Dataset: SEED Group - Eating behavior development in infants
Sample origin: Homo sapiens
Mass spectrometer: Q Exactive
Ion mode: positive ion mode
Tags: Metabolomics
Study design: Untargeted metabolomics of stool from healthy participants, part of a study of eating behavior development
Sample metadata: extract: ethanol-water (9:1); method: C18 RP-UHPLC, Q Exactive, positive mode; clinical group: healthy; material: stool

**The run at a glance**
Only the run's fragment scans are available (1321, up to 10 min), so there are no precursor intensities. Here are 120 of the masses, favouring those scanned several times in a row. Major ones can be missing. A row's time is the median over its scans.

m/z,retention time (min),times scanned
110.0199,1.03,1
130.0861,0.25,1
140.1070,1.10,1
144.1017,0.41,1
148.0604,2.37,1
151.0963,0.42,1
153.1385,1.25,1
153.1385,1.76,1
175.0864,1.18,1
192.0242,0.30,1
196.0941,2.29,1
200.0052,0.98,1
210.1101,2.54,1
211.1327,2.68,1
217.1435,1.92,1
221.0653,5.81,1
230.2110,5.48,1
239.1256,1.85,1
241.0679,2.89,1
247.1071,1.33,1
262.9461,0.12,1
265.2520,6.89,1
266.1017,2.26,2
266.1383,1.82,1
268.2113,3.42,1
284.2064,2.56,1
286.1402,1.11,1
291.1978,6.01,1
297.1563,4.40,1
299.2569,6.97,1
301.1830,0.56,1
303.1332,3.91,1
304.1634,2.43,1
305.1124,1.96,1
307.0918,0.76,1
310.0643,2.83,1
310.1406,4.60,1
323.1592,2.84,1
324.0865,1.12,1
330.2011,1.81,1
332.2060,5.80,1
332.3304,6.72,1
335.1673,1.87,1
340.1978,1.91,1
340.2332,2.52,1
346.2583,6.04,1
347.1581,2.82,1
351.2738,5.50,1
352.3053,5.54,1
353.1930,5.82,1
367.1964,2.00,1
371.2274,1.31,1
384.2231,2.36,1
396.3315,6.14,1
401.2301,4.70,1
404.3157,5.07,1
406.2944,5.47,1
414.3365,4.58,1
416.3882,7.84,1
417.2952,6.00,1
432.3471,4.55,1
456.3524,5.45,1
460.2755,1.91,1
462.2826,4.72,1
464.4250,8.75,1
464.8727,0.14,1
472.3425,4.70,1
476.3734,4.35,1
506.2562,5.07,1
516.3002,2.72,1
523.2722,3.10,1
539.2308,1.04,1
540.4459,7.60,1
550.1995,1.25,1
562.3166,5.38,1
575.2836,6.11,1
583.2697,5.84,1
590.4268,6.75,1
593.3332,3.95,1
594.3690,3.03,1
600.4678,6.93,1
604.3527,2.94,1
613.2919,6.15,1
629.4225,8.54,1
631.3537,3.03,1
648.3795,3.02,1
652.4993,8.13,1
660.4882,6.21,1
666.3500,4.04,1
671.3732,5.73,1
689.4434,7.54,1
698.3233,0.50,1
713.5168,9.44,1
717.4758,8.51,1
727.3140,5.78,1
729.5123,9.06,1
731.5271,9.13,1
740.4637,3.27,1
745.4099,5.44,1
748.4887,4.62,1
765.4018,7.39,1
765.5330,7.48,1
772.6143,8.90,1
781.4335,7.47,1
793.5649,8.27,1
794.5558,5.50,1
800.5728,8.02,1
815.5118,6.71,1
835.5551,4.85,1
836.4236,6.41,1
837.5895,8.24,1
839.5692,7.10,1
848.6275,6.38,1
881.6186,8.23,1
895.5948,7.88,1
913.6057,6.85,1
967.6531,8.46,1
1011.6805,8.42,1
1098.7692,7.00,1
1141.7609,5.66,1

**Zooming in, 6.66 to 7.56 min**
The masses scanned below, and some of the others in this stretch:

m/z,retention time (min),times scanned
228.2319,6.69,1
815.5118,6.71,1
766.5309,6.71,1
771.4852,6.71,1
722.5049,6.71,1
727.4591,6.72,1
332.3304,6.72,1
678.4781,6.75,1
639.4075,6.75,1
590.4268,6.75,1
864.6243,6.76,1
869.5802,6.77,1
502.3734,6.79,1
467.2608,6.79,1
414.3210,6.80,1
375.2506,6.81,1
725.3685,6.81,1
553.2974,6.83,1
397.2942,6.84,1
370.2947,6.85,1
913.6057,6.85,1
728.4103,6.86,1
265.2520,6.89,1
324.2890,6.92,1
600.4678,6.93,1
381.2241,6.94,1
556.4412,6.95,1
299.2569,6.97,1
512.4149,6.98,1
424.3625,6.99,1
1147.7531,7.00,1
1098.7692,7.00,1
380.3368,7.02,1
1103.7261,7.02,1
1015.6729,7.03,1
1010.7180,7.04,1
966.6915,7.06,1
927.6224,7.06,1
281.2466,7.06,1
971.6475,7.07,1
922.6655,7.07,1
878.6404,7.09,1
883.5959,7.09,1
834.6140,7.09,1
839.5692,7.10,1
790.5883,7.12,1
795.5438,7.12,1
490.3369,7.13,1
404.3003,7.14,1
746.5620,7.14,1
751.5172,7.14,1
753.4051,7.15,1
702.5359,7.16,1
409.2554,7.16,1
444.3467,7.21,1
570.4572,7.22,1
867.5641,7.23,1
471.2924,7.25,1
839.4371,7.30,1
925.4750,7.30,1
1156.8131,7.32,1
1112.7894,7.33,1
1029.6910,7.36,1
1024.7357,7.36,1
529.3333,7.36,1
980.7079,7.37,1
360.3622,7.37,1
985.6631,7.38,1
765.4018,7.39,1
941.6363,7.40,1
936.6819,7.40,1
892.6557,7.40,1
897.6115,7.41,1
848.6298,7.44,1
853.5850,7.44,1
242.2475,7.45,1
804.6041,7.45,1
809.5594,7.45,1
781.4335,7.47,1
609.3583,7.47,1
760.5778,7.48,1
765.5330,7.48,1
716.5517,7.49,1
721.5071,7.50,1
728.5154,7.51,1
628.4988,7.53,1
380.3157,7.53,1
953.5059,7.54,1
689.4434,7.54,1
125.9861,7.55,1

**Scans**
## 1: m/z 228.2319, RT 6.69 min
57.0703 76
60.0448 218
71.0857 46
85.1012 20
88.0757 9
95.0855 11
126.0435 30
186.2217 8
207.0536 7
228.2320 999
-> Ion C14H30NO+, likely [M+H]+ of C14H29NO; structure open.
Structure candidates for C14H29NO [M+H]+, most likely first:
N-dodecylacetamide, CCCCCCCCCCCCNC(C)=O, p=0.48
none of these, p=0.52
Annotated peaks:
228.2320 C14H30NO+ precursor
95.0855 C7H11+
88.0757 C4H10NO+
85.1012 C6H13+
71.0857 C5H11+
60.0448 C2H6NO+
57.0703 C4H9+

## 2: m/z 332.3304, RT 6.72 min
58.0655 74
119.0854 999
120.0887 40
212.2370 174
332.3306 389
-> [M]+ of C23H42N; probably dodecyl-[(4-ethylphenyl)methyl]-dimethylazanium, CCCCCCCCCCCC[N+](C)(C)Cc1ccc(CC)cc1 or a near isomer.
Annotated peaks:
332.3306 C23H42N+ precursor
212.2370 C14H30N+
119.0854 C9H11+
58.0655 C3H8N+

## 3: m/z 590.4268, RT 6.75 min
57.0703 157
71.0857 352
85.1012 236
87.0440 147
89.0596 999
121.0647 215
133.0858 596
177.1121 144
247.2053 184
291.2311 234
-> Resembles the [M+NH4]+ spectrum of Nonoxynol-9 (CCCCCCCCCc1ccc(OCCOCCOCCOCCOCCOCCOCCOCCOCCO)cc1, m/z 634.4525); the precursor differs by -C2H4O. That gives C31H56O9 ([M+NH4]+).
Annotated peaks:
291.2311 C19H31O2+
247.2053 C17H27O+
121.0647 C8H9O+
87.0440 C4H7O2+
85.1012 C6H13+
71.0857 C5H11+
57.0703 C4H9+

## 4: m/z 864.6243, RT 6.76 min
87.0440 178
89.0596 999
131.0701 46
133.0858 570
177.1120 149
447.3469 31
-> Ion C42H90NO16+, likely [M+NH4]+ of C42H86O16; structure open.
Annotated peaks:
177.1120 C8H17O4+
131.0701 C6H11O3+
89.0596 C4H9O2+
87.0440 C4H7O2+

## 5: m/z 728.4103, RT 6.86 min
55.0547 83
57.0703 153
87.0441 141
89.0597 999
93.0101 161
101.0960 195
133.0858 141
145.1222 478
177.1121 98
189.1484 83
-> Ranked ion formulas (unconfirmed): C37H63NO11P+ 0.12. Fragments with one fitting formula: 145.1222 C8H17O2+, 101.0960 C6H13O+, 89.0597 C4H9O2+, 87.0441 C4H7O2+, 57.0703 C4H9+, 55.0547 C4H7+. Often a marker: 89.0597 (polyethylene glycol unit); isomers are possible.

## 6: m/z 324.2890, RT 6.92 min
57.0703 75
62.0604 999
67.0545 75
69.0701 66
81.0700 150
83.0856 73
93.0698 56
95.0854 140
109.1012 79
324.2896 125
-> [M+H]+ of NAE 18:2, C20H37NO2.
Annotated peaks:
324.2896 C20H38NO2+ precursor
109.1012 C8H13+
95.0854 C7H11+
93.0698 C7H9+
83.0856 C6H11+
81.0700 C6H9+
69.0701 C5H9+
67.0545 C5H7+
62.0604 C2H8NO+
57.0703 C4H9+

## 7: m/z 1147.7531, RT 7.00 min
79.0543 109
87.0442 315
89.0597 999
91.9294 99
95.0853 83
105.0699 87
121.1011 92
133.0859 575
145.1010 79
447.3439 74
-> Fragments with one fitting formula: 145.1010 C11H13+, 121.1011 C9H13+, 105.0699 C8H9+, 95.0853 C7H11+, 89.0597 C4H9O2+, 87.0442 C4H7O2+, 79.0543 C6H7+. Often a marker: 89.0597 (polyethylene glycol unit); isomers are possible.

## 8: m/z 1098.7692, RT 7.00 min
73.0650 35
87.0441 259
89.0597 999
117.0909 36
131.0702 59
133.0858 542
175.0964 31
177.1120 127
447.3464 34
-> Fragments with one fitting formula: 89.0597 C4H9O2+, 87.0441 C4H7O2+. Often a marker: 89.0597 (polyethylene glycol unit); isomers are possible.

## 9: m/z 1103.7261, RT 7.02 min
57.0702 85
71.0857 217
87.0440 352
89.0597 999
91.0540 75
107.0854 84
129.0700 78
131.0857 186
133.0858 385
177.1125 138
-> Fragments with one fitting formula: 131.0857 C10H11+, 129.0700 C10H9+, 107.0854 C8H11+, 91.0540 C7H7+, 89.0597 C4H9O2+, 87.0440 C4H7O2+, 71.0857 C5H11+, 57.0702 C4H9+. Often a marker: 89.0597 (polyethylene glycol unit); isomers are possible.

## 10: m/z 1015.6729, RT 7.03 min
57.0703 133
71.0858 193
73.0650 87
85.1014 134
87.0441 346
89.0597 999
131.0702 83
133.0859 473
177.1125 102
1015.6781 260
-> Fragments with one fitting formula: 89.0597 C4H9O2+, 87.0441 C4H7O2+, 85.1014 C6H13+, 73.0650 C4H9O+, 71.0858 C5H11+, 57.0703 C4H9+. Often a marker: 89.0597 (polyethylene glycol unit); isomers are possible.

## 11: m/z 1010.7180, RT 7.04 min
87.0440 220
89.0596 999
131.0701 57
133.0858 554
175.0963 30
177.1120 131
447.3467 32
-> Tentative composition C49H104NO19+.
Structure candidates for C49H100O19 [M+NH4]+, most likely first:
CCCCCCCCCCCCCOCCOCCOCCOCCOCCOCCOCCOCCOCCOCCOCCOCCOCCOCCOCCOCCOCCOCCO, p=0.38
CC(C)CCCCCCCCCCOCCOCCOCCOCCOCCOCCOCCOCCOCCOCCOCCOCCOCCOCCOCCOCCOCCOCCO, p=0.11
none of these, p=0.51
Annotated peaks:
177.1120 C8H17O4+
131.0701 C6H11O3+
89.0596 C4H9O2+
87.0440 C4H7O2+

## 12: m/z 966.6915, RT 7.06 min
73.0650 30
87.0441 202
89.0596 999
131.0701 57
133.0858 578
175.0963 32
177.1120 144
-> Tentatively CCCCCCCCCCCCCOCCOCCOCCOCCOCCOCCOCCOCCOCCOCCOCCOCCOCCOCCOCCOCCOCCO or a related isomer (C47H96O18, [M+NH4]+).
Structure candidates for C47H96O18 [M+NH4]+, most likely first:
CCCCCCCCCCCCCOCCOCCOCCOCCOCCOCCOCCOCCOCCOCCOCCOCCOCCOCCOCCOCCOCCO, p=0.30
CC(C)CCCCCCCCCCOCCOCCOCCOCCOCCOCCOCCOCCOCCOCCOCCOCCOCCOCCOCCOCCOCCO, p=0.11
none of these, p=0.59
Annotated peaks:
177.1120 C8H17O4+
131.0701 C6H11O3+
89.0596 C4H9O2+
87.0441 C4H7O2+

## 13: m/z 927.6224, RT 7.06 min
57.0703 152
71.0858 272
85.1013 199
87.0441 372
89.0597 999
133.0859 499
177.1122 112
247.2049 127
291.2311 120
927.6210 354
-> Ion C45H92NaO17+, likely [M+Na]+ of C45H92O17; structure open. This ion alone may not settle the call.
Annotated peaks:
927.6210 C45H92NaO17+ precursor
291.2311 C19H31O2+
247.2049 C17H27O+
177.1122 C8H17O4+
89.0597 C4H9O2+
87.0441 C4H7O2+
85.1013 C6H13+
71.0858 C5H11+
57.0703 C4H9+

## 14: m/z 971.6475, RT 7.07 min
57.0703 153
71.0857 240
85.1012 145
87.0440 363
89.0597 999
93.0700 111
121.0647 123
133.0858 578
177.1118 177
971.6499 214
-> Appears at about the same time as scan 12, and the two masses fit one molecule, C47H96O18, as [M+NH4]+ there and [M+Na]+ here. That would make the ion C47H96NaO18+.
Annotated peaks:
971.6499 C47H96NaO18+ precursor
177.1118 C8H17O4+
121.0647 C8H9O+
93.0700 C7H9+
89.0597 C4H9O2+
87.0440 C4H7O2+
85.1012 C6H13+
71.0857 C5H11+
57.0703 C4H9+

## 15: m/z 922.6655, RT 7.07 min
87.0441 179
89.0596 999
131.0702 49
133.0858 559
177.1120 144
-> Appears at about the same time as scan 13, and together they fit one molecule, C45H92O17, as [M+Na]+ there and [M+NH4]+ here. Tentatively CCCCCCCCCCCCCOCCOCCOCCOCCOCCOCCOCCOCCOCCOCCOCCOCCOCCOCCOCCOCCO or a related isomer (C45H92O17, [M+NH4]+). Likely class: Organooxygen compounds.
Structure candidates for C45H92O17 [M+NH4]+, most likely first:
CCCCCCCCCCCCCOCCOCCOCCOCCOCCOCCOCCOCCOCCOCCOCCOCCOCCOCCOCCOCCO, p=0.41
CC(C)CCCCCCCCCCOCCOCCOCCOCCOCCOCCOCCOCCOCCOCCOCCOCCOCCOCCOCCOCCO, p=0.03
none of these, p=0.56
Annotated peaks:
177.1120 C8H17O4+
131.0702 C6H11O3+
89.0596 C4H9O2+
87.0441 C4H7O2+

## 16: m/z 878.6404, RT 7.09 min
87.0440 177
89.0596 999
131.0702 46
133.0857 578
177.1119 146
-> Tentative composition C43H92NO16+.
Structure candidates for C43H88O16 [M+NH4]+, most likely first:
CCCCCCCCCCCCCOCCOCCOCCOCCOCCOCCOCCOCCOCCOCCOCCOCCOCCOCCOCCO, p=0.34
none of these, p=0.66
Annotated peaks:
177.1119 C8H17O4+
131.0702 C6H11O3+
89.0596 C4H9O2+
87.0440 C4H7O2+

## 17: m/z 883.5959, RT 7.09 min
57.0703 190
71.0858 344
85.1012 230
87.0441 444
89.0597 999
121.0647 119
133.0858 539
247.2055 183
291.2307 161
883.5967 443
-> Ion C43H88NaO16+, likely [M+Na]+ of C43H88O16; structure open. This ion alone may not settle the call.
Annotated peaks:
883.5967 C43H88NaO16+ precursor
247.2055 C17H27O+
121.0647 C8H9O+
89.0597 C4H9O2+
87.0441 C4H7O2+
85.1012 C6H13+
71.0858 C5H11+
57.0703 C4H9+

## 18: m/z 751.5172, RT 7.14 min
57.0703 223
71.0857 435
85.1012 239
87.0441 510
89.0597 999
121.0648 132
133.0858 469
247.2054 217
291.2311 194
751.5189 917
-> Tentative composition C37H76NaO13+. This ion alone may not settle the call.
Annotated peaks:
751.5189 C37H76NaO13+ precursor
291.2311 C19H31O2+
247.2054 C17H27O+
121.0648 C8H9O+
89.0597 C4H9O2+
87.0441 C4H7O2+
85.1012 C6H13+
71.0857 C5H11+
57.0703 C4H9+

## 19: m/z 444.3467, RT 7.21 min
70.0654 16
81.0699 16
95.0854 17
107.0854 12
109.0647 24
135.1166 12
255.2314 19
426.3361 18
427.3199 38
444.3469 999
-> Ion formula C28H46NO3+; adduct and structure open.
Annotated peaks:
444.3469 C28H46NO3+ precursor
427.3199 C28H43O3+ loss of NH3
426.3361 C28H44NO2+ loss of H2O
255.2314 C16H31O2+
135.1166 C10H15+
109.0647 C7H9O+
107.0854 C8H11+
95.0854 C7H11+
81.0699 C6H9+
70.0654 C4H8N+

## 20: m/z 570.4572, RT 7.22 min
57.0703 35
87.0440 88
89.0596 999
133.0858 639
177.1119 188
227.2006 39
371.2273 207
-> Ion C29H64NO9+, likely [M+NH4]+ of C29H60O9; structure open.
Structure candidates for C29H60O9 [M+NH4]+, most likely first:
CCCCCCCCCCCC(C)OCCOCCOCCOCCOCCOCCOCCOCCO, p=0.26
CCCCCCCCCCCCCOCCOCCOCCOCCOCCOCCOCCOCCO, p=0.14
CCCCCCCCCCC(CC)OCCOCCOCCOCCOCCOCCOCCOCCO (in silico), p=0.04
CCCCCCC(CCCCCC)OCCOCCOCCOCCOCCOCCOCCOCCO (in silico), p=0.03
none of these, p=0.53
Annotated peaks:
371.2273 C16H35O9+
177.1119 C8H17O4+
89.0596 C4H9O2+
87.0440 C4H7O2+

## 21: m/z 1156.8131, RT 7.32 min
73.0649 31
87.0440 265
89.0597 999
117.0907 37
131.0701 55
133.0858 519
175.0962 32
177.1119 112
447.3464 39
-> Fragments with one fitting formula: 89.0597 C4H9O2+, 87.0440 C4H7O2+. Often a marker: 89.0597 (polyethylene glycol unit); isomers are possible.

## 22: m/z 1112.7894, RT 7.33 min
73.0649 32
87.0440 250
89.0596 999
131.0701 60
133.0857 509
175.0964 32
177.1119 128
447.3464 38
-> Tentatively CCCCCCCCCCCCCCOCCOCCOCCOCCOCCOCCOCCOCCOCCOCCOCCOCCOCCOCCOCCOCCOCCOCCOCCOCCO or a related isomer (C54H110O21, [M+NH4]+).
Annotated peaks:
177.1119 C8H17O4+
131.0701 C6H11O3+
89.0596 C4H9O2+
87.0440 C4H7O2+

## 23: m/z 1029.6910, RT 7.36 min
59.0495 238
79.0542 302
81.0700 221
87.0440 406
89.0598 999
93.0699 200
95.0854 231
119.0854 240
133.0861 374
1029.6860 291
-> Ion C50H102NaO19+, likely [M+Na]+ of C50H102O19; structure open. This ion alone may not settle the call.
Annotated peaks:
1029.6860 C50H102NaO19+ precursor
119.0854 C9H11+
95.0854 C7H11+
93.0699 C7H9+
89.0598 C4H9O2+
87.0440 C4H7O2+
81.0700 C6H9+
79.0542 C6H7+
59.0495 C3H7O+

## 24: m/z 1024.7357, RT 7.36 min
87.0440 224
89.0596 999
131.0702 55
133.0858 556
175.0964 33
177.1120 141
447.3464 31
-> Comes out with scan 23, and the two masses fit one molecule, C50H102O19, as [M+Na]+ there and [M+NH4]+ here. Tentatively CCCCCCCCCCCCCCOCCOCCOCCOCCOCCOCCOCCOCCOCCOCCOCCOCCOCCOCCOCCOCCOCCOCCO or a related isomer (C50H102O19, [M+NH4]+).
Structure candidates for C50H102O19 [M+NH4]+, most likely first:
CCCCCCCCCCCCCCOCCOCCOCCOCCOCCOCCOCCOCCOCCOCCOCCOCCOCCOCCOCCOCCOCCOCCO, p=0.33
none of these, p=0.67
Annotated peaks:
177.1120 C8H17O4+
131.0702 C6H11O3+
89.0596 C4H9O2+
87.0440 C4H7O2+

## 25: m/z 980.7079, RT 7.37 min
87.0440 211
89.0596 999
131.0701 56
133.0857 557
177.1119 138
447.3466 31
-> Tentatively CCCCCCCCCCCCCCOCCOCCOCCOCCOCCOCCOCCOCCOCCOCCOCCOCCOCCOCCOCCOCCOCCO or a related isomer (C48H98O18, [M+NH4]+).
Structure candidates for C48H98O18 [M+NH4]+, most likely first:
CCCCCCCCCCCCCCOCCOCCOCCOCCOCCOCCOCCOCCOCCOCCOCCOCCOCCOCCOCCOCCOCCO, p=0.30
none of these, p=0.70
Annotated peaks:
177.1119 C8H17O4+
131.0701 C6H11O3+
89.0596 C4H9O2+
87.0440 C4H7O2+

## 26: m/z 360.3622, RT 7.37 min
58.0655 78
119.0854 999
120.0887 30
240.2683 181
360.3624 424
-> Ion formula C25H46N+; adduct and structure open. Likely class: Benzene and substituted derivatives.
Annotated peaks:
360.3624 C25H46N+ precursor
240.2683 C16H34N+
119.0854 C9H11+
58.0655 C3H8N+

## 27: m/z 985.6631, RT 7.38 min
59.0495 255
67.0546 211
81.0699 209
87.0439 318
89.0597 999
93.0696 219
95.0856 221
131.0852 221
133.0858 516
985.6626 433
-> Appears at about the same time as scan 25, and the two masses fit one molecule, C48H98O18, as [M+NH4]+ there and [M+Na]+ here. That would make the ion C48H98NaO18+.
Annotated peaks:
985.6626 C48H98NaO18+ precursor
131.0852 C10H11+
95.0856 C7H11+
93.0696 C7H9+
89.0597 C4H9O2+
87.0439 C4H7O2+
81.0699 C6H9+
67.0546 C5H7+
59.0495 C3H7O+

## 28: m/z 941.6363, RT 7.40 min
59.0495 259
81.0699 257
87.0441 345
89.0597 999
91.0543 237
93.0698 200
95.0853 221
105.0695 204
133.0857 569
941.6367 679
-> Tentatively CCCCCCCCCCCCCCOCCOCCOCCOCCOCCOCCOCCOCCOCCOCCOCCOCCOCCOCCOCCOCCO or a related isomer (C46H94O17, [M+Na]+). This ion alone may not settle the call.
Annotated peaks:
941.6367 C46H94NaO17+ precursor
105.0695 C8H9+
95.0853 C7H11+
93.0698 C7H9+
91.0543 C7H7+
89.0597 C4H9O2+
87.0441 C4H7O2+
81.0699 C6H9+
59.0495 C3H7O+

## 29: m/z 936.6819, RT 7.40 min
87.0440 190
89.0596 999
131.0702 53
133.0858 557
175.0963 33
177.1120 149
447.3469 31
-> Appears at about the same time as scan 28, and the two masses fit one molecule, C46H94O17, as [M+Na]+ there and [M+NH4]+ here. Tentatively CCCCCCCCCCCCCCOCCOCCOCCOCCOCCOCCOCCOCCOCCOCCOCCOCCOCCOCCOCCOCCO or a related isomer (C46H94O17, [M+NH4]+). Likely class: Organooxygen compounds.
Structure candidates for C46H94O17 [M+NH4]+, most likely first:
CCCCCCCCCCCCCCOCCOCCOCCOCCOCCOCCOCCOCCOCCOCCOCCOCCOCCOCCOCCOCCO, p=0.41
none of these, p=0.59
Annotated peaks:
177.1120 C8H17O4+
131.0702 C6H11O3+
89.0596 C4H9O2+
87.0440 C4H7O2+

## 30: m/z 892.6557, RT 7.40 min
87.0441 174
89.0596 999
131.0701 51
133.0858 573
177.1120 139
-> Tentatively CCCCCCCCCCCCCCOCCOCCOCCOCCOCCOCCOCCOCCOCCOCCOCCOCCOCCOCCOCCO or a related isomer (C44H90O16, [M+NH4]+).
Structure candidates for C44H90O16 [M+NH4]+, most likely first:
CCCCCCCCCCCCCCOCCOCCOCCOCCOCCOCCOCCOCCOCCOCCOCCOCCOCCOCCOCCO, p=0.33
none of these, p=0.67
Annotated peaks:
177.1120 C8H17O4+
131.0701 C6H11O3+
89.0596 C4H9O2+
87.0441 C4H7O2+

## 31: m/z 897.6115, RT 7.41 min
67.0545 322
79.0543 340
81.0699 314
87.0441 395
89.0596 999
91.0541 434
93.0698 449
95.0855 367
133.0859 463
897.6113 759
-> Appears at about the same time as scan 30, and together they fit one molecule, C44H90O16, as [M+NH4]+ there and [M+Na]+ here. That would make the ion C44H90NaO16+.
Annotated peaks:
897.6113 C44H90NaO16+ precursor
95.0855 C7H11+
93.0698 C7H9+
91.0541 C7H7+
89.0596 C4H9O2+
87.0441 C4H7O2+
81.0699 C6H9+
79.0543 C6H7+
67.0545 C5H7+

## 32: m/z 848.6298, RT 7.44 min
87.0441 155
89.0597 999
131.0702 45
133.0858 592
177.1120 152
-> Ion C42H90NO15+, likely [M+NH4]+ of C42H86O15; structure open.
Structure candidates for C42H86O15 [M+NH4]+, most likely first:
CCCCCCCCCCCCCCOCCOCCOCCOCCOCCOCCOCCOCCOCCOCCOCCOCCOCCOCCO, p=0.47
none of these, p=0.53
Annotated peaks:
177.1120 C8H17O4+
131.0702 C6H11O3+
89.0597 C4H9O2+
87.0441 C4H7O2+

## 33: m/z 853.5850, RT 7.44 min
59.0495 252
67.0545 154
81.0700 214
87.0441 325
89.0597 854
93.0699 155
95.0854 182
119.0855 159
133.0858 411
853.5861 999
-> Comes out with scan 32, and together they fit one molecule, C42H86O15, as [M+NH4]+ there and [M+Na]+ here. That would make the ion C42H86NaO15+.
Annotated peaks:
853.5861 C42H86NaO15+ precursor
119.0855 C9H11+
95.0854 C7H11+
93.0699 C7H9+
89.0597 C4H9O2+
87.0441 C4H7O2+
81.0700 C6H9+
67.0545 C5H7+
59.0495 C3H7O+

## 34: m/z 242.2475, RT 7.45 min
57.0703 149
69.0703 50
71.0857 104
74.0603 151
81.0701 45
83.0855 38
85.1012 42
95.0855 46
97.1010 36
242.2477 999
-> Ion C15H32NO+, likely [M+H]+ of C15H31NO; structure open.
Annotated peaks:
242.2477 C15H32NO+ precursor
97.1010 C7H13+
95.0855 C7H11+
85.1012 C6H13+
83.0855 C6H11+
81.0701 C6H9+
74.0603 C3H8NO+
71.0857 C5H11+
69.0703 C5H9+
57.0703 C4H9+

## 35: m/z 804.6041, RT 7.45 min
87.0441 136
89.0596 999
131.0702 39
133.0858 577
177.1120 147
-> Ion C40H86NO14+, likely [M+NH4]+ of C40H82O14; structure open. Likely class: Organooxygen compounds.
Structure candidates for C40H82O14 [M+NH4]+, most likely first:
CCCCCCCCCCCCCCOCCOCCOCCOCCOCCOCCOCCOCCOCCOCCOCCOCCOCCO, p=0.49
none of these, p=0.51
Annotated peaks:
177.1120 C8H17O4+
89.0596 C4H9O2+
87.0441 C4H7O2+

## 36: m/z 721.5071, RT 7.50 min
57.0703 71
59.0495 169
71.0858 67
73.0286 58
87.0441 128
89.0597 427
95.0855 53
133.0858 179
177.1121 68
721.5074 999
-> Ion C36H74NaO12+, likely [M+Na]+ of C36H74O12; structure open. This ion alone may not settle the call.
Annotated peaks:
721.5074 C36H74NaO12+ precursor
177.1121 C8H17O4+
95.0855 C7H11+
89.0597 C4H9O2+
87.0441 C4H7O2+
73.0286 C3H5O2+
71.0858 C5H11+
59.0495 C3H7O+
57.0703 C4H9+

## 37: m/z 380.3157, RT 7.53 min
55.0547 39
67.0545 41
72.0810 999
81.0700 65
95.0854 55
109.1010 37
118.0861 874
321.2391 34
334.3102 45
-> Ion C23H42NO3+, likely [M+H]+ of C23H41NO3; structure open.
Annotated peaks:
334.3102 C22H40NO+ loss of CH2O2
118.0861 C5H12NO2+
95.0854 C7H11+
81.0700 C6H9+
72.0810 C4H10N+
67.0545 C5H7+

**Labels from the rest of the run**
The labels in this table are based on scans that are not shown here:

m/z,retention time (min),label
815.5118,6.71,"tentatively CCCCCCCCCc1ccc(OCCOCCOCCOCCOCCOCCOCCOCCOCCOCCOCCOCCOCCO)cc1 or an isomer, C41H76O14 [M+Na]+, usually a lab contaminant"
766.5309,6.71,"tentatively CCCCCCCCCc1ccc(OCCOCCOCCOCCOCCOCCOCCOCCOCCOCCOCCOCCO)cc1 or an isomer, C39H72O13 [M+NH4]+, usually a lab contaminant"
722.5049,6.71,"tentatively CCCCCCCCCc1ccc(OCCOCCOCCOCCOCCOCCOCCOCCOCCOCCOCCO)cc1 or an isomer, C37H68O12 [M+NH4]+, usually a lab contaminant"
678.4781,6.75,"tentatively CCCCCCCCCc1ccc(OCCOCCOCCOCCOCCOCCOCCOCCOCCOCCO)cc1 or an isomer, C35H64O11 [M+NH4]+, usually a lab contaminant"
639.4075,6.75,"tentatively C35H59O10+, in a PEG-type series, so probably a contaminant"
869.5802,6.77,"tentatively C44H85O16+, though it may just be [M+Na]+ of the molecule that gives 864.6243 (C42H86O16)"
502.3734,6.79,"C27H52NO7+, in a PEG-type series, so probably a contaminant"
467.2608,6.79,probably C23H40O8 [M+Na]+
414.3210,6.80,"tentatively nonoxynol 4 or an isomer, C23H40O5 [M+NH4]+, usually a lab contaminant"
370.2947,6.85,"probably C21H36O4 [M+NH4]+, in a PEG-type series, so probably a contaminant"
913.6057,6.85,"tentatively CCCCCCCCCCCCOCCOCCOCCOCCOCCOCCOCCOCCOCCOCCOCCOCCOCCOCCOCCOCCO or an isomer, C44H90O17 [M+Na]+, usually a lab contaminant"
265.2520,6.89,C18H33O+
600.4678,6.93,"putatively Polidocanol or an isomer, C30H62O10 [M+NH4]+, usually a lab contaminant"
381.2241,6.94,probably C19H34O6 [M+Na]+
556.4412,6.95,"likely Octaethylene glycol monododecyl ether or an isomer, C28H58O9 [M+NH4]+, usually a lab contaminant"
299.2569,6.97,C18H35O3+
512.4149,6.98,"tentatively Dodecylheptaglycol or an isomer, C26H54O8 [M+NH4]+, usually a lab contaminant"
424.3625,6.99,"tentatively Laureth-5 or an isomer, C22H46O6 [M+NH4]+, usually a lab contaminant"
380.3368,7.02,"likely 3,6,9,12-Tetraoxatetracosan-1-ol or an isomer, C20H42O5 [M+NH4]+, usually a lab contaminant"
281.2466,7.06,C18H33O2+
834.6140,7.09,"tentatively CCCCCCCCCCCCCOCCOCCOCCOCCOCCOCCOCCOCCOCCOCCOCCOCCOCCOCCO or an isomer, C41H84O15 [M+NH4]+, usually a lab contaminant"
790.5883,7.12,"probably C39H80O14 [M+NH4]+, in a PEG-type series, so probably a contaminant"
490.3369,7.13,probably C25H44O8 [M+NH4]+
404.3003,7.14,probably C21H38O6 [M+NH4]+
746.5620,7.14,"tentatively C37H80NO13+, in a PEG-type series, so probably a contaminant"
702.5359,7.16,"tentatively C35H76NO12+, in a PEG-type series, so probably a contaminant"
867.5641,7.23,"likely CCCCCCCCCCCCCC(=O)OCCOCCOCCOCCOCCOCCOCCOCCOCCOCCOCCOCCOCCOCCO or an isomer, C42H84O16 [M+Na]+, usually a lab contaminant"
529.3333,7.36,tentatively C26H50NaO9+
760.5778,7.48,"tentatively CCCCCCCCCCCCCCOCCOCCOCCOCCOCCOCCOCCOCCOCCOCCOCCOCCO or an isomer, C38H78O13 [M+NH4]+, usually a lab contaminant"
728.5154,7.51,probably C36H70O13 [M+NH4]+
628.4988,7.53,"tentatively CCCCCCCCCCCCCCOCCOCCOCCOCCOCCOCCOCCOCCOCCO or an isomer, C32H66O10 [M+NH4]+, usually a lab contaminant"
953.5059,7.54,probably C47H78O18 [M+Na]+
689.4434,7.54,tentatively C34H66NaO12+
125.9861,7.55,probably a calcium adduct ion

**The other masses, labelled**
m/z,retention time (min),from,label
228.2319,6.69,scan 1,probably C14H29NO [M+H]+
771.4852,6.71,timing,"probably [M+Na]+ of the molecule that gives 766.5309 (C39H72O13), usually a lab contaminant"
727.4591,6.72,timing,"probably [M+Na]+ of the molecule that gives 722.5049 (C37H68O12), usually a lab contaminant"
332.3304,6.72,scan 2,"likely dodecyl-[(4-ethylphenyl)methyl]-dimethylazanium or an isomer, C23H42N [M]+, usually a lab contaminant"
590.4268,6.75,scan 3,"probably C31H56O9 [M+NH4]+, in a PEG-type series, so probably a contaminant"
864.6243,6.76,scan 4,"probably C42H86O16 [M+NH4]+, in a PEG-type series, so probably a contaminant"
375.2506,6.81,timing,"probably [M+Na]+ of the molecule that gives 370.2947 (C21H36O4), in a PEG-type series, so probably a contaminant"
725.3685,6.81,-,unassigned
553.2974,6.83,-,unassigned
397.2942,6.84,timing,"probably [M+H]+ of the molecule that gives 414.3210 (tentatively nonoxynol 4 or an isomer), usually a lab contaminant"
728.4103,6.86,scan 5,unassigned
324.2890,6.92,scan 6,"NAE 18:2, C20H37NO2 [M+H]+"
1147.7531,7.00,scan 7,unassigned
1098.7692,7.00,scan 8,unassigned
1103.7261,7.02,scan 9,unassigned
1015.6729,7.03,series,"probably a PEG-type polymer or detergent, one of a series with steps of C2H4O"
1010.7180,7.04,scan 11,"tentatively C49H104NO19+, in a PEG-type series, so probably a contaminant"
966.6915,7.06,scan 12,"tentatively CCCCCCCCCCCCCOCCOCCOCCOCCOCCOCCOCCOCCOCCOCCOCCOCCOCCOCCOCCOCCOCCO or an isomer, C47H96O18 [M+NH4]+, usually a lab contaminant"
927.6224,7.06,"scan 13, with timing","probably [M+Na]+ of the molecule that gives 922.6655 (C45H92O17), usually a lab contaminant"
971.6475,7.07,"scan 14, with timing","probably [M+Na]+ of the molecule that gives 966.6915 (C47H96O18), usually a lab contaminant"
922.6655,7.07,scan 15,"tentatively CCCCCCCCCCCCCOCCOCCOCCOCCOCCOCCOCCOCCOCCOCCOCCOCCOCCOCCOCCOCCO or an isomer, C45H92O17 [M+NH4]+, usually a lab contaminant"
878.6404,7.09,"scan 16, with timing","probably [M+NH4]+ of the molecule that gives 883.5959 (C43H88O16), in a PEG-type series, so probably a contaminant"
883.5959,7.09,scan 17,"probably C43H88O16 [M+Na]+, in a PEG-type series, so probably a contaminant"
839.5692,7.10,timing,"probably [M+Na]+ of the molecule that gives 834.6140 (C41H84O15), usually a lab contaminant"
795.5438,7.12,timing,"probably [M+Na]+ of the molecule that gives 790.5883 (C39H80O14), in a PEG-type series, so probably a contaminant"
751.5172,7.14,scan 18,"tentatively C37H76NaO13+, in a PEG-type series, so probably a contaminant"
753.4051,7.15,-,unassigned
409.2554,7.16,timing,probably [M+Na]+ of the molecule that gives 404.3003 (C21H38O6)
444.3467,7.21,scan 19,C28H46NO3+
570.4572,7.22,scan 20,probably C29H60O9 [M+NH4]+
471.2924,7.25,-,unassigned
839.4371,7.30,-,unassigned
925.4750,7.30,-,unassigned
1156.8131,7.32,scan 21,unassigned
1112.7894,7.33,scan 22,"tentatively CCCCCCCCCCCCCCOCCOCCOCCOCCOCCOCCOCCOCCOCCOCCOCCOCCOCCOCCOCCOCCOCCOCCOCCOCCO or an isomer, C54H110O21 [M+NH4]+, usually a lab contaminant"
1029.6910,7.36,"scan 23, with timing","probably [M+Na]+ of the molecule that gives 1024.7357 (C50H102O19), usually a lab contaminant"
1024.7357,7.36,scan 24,"tentatively CCCCCCCCCCCCCCOCCOCCOCCOCCOCCOCCOCCOCCOCCOCCOCCOCCOCCOCCOCCOCCOCCOCCO or an isomer, C50H102O19 [M+NH4]+, usually a lab contaminant"
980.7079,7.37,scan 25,"tentatively CCCCCCCCCCCCCCOCCOCCOCCOCCOCCOCCOCCOCCOCCOCCOCCOCCOCCOCCOCCOCCOCCO or an isomer, C48H98O18 [M+NH4]+, usually a lab contaminant"
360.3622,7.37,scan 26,C25H46N+
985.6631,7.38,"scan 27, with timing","probably [M+Na]+ of the molecule that gives 980.7079 (C48H98O18), usually a lab contaminant"
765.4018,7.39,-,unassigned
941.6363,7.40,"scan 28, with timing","probably [M+Na]+ of the molecule that gives 936.6819 (C46H94O17), usually a lab contaminant"
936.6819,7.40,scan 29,"tentatively CCCCCCCCCCCCCCOCCOCCOCCOCCOCCOCCOCCOCCOCCOCCOCCOCCOCCOCCOCCOCCO or an isomer, C46H94O17 [M+NH4]+, usually a lab contaminant"
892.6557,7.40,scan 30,"tentatively CCCCCCCCCCCCCCOCCOCCOCCOCCOCCOCCOCCOCCOCCOCCOCCOCCOCCOCCOCCO or an isomer, C44H90O16 [M+NH4]+, usually a lab contaminant"
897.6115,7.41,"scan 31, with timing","probably [M+Na]+ of the molecule that gives 892.6557 (C44H90O16), usually a lab contaminant"
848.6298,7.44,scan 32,"probably C42H86O15 [M+NH4]+, in a PEG-type series, so probably a contaminant"
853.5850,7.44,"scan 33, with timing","probably [M+Na]+ of the molecule that gives 848.6298 (C42H86O15), in a PEG-type series, so probably a contaminant"
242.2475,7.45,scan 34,probably C15H31NO [M+H]+
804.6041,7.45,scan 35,"probably C40H82O14 [M+NH4]+, in a PEG-type series, so probably a contaminant"
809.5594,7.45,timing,"probably [M+Na]+ of the molecule that gives 804.6041 (C40H82O14), in a PEG-type series, so probably a contaminant"
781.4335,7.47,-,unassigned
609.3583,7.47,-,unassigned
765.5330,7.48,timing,"probably [M+Na]+ of the molecule that gives 760.5778 (C38H78O13), usually a lab contaminant"
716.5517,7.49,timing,"probably [M+NH4]+ of the molecule that gives 721.5071 (C36H74O12), in a PEG-type series, so probably a contaminant"
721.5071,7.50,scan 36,"probably C36H74O12 [M+Na]+, in a PEG-type series, so probably a contaminant"
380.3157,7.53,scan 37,probably C23H41NO3 [M+H]+

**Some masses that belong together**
- At 6.71 min, 2 masses probably come from one molecule, tentatively CCCCCCCCCc1ccc(OCCOCCOCCOCCOCCOCCOCCOCCOCCOCCOCCOCCO)cc1 or an isomer (C39H72O13), usually a lab contaminant: 766.5309 [M+NH4]+ and 771.4852 [M+Na]+.
- At 6.71 min, 2 masses probably come from one molecule, tentatively CCCCCCCCCc1ccc(OCCOCCOCCOCCOCCOCCOCCOCCOCCOCCOCCO)cc1 or an isomer (C37H68O12), usually a lab contaminant: 722.5049 [M+NH4]+ and 727.4591 [M+Na]+.
- At 6.80 min, 2 masses probably come from one molecule, tentatively nonoxynol 4 or an isomer (C23H40O5), usually a lab contaminant: 414.3210 [M+NH4]+ and 397.2942 [M+H]+.
- At 6.85 min, 2 masses probably come from one molecule, C21H36O4, in a PEG-type series, so probably a contaminant: 370.2947 [M+NH4]+ and 375.2506 [M+Na]+.
- At 7.06 min, 2 masses probably come from one molecule, tentatively CCCCCCCCCCCCCOCCOCCOCCOCCOCCOCCOCCOCCOCCOCCOCCOCCOCCOCCOCCOCCOCCO or an isomer (C47H96O18), usually a lab contaminant: 966.6915 [M+NH4]+ and 971.6475 [M+Na]+.
- At 7.07 min, 2 masses probably come from one molecule, tentatively CCCCCCCCCCCCCOCCOCCOCCOCCOCCOCCOCCOCCOCCOCCOCCOCCOCCOCCOCCOCCO or an isomer (C45H92O17), usually a lab contaminant: 922.6655 [M+NH4]+ and 927.6224 [M+Na]+.
- At 7.09 min, 2 masses probably come from one molecule, C43H88O16, in a PEG-type series, so probably a contaminant: 883.5959 [M+Na]+ and 878.6404 [M+NH4]+.
- At 7.09 min, 2 masses probably come from one molecule, tentatively CCCCCCCCCCCCCOCCOCCOCCOCCOCCOCCOCCOCCOCCOCCOCCOCCOCCOCCO or an isomer (C41H84O15), usually a lab contaminant: 834.6140 [M+NH4]+ and 839.5692 [M+Na]+.
- At 7.12 min, 2 masses probably come from one molecule, C39H80O14, in a PEG-type series, so probably a contaminant: 790.5883 [M+NH4]+ and 795.5438 [M+Na]+.
- At 7.14 min, 2 masses probably come from one molecule, C21H38O6: 404.3003 [M+NH4]+ and 409.2554 [M+Na]+.
- At 7.36 min, 2 masses probably come from one molecule, tentatively CCCCCCCCCCCCCCOCCOCCOCCOCCOCCOCCOCCOCCOCCOCCOCCOCCOCCOCCOCCOCCOCCOCCO or an isomer (C50H102O19), usually a lab contaminant: 1024.7357 [M+NH4]+ and 1029.6910 [M+Na]+.
- At 7.37 min, 2 masses probably come from one molecule, tentatively CCCCCCCCCCCCCCOCCOCCOCCOCCOCCOCCOCCOCCOCCOCCOCCOCCOCCOCCOCCOCCOCCO or an isomer (C48H98O18), usually a lab contaminant: 980.7079 [M+NH4]+ and 985.6631 [M+Na]+.
- At 7.40 min, 2 masses probably come from one molecule, tentatively CCCCCCCCCCCCCCOCCOCCOCCOCCOCCOCCOCCOCCOCCOCCOCCOCCOCCOCCOCCOCCO or an isomer (C46H94O17), usually a lab contaminant: 936.6819 [M+NH4]+ and 941.6363 [M+Na]+.
- At 7.40 min, 2 masses probably come from one molecule, tentatively CCCCCCCCCCCCCCOCCOCCOCCOCCOCCOCCOCCOCCOCCOCCOCCOCCOCCOCCOCCO or an isomer (C44H90O16), usually a lab contaminant: 892.6557 [M+NH4]+ and 897.6115 [M+Na]+.
- At 7.44 min, 2 masses probably come from one molecule, C42H86O15, in a PEG-type series, so probably a contaminant: 848.6298 [M+NH4]+ and 853.5850 [M+Na]+.
- At 7.45 min, 2 masses probably come from one molecule, C40H82O14, in a PEG-type series, so probably a contaminant: 804.6041 [M+NH4]+ and 809.5594 [M+Na]+.
- At 7.48 min, 2 masses probably come from one molecule, tentatively CCCCCCCCCCCCCCOCCOCCOCCOCCOCCOCCOCCOCCOCCOCCOCCOCCO or an isomer (C38H78O13), usually a lab contaminant: 760.5778 [M+NH4]+ and 765.5330 [M+Na]+.
- At 7.50 min, 2 masses probably come from one molecule, C36H74O12, in a PEG-type series, so probably a contaminant: 721.5071 [M+Na]+ and 716.5517 [M+NH4]+.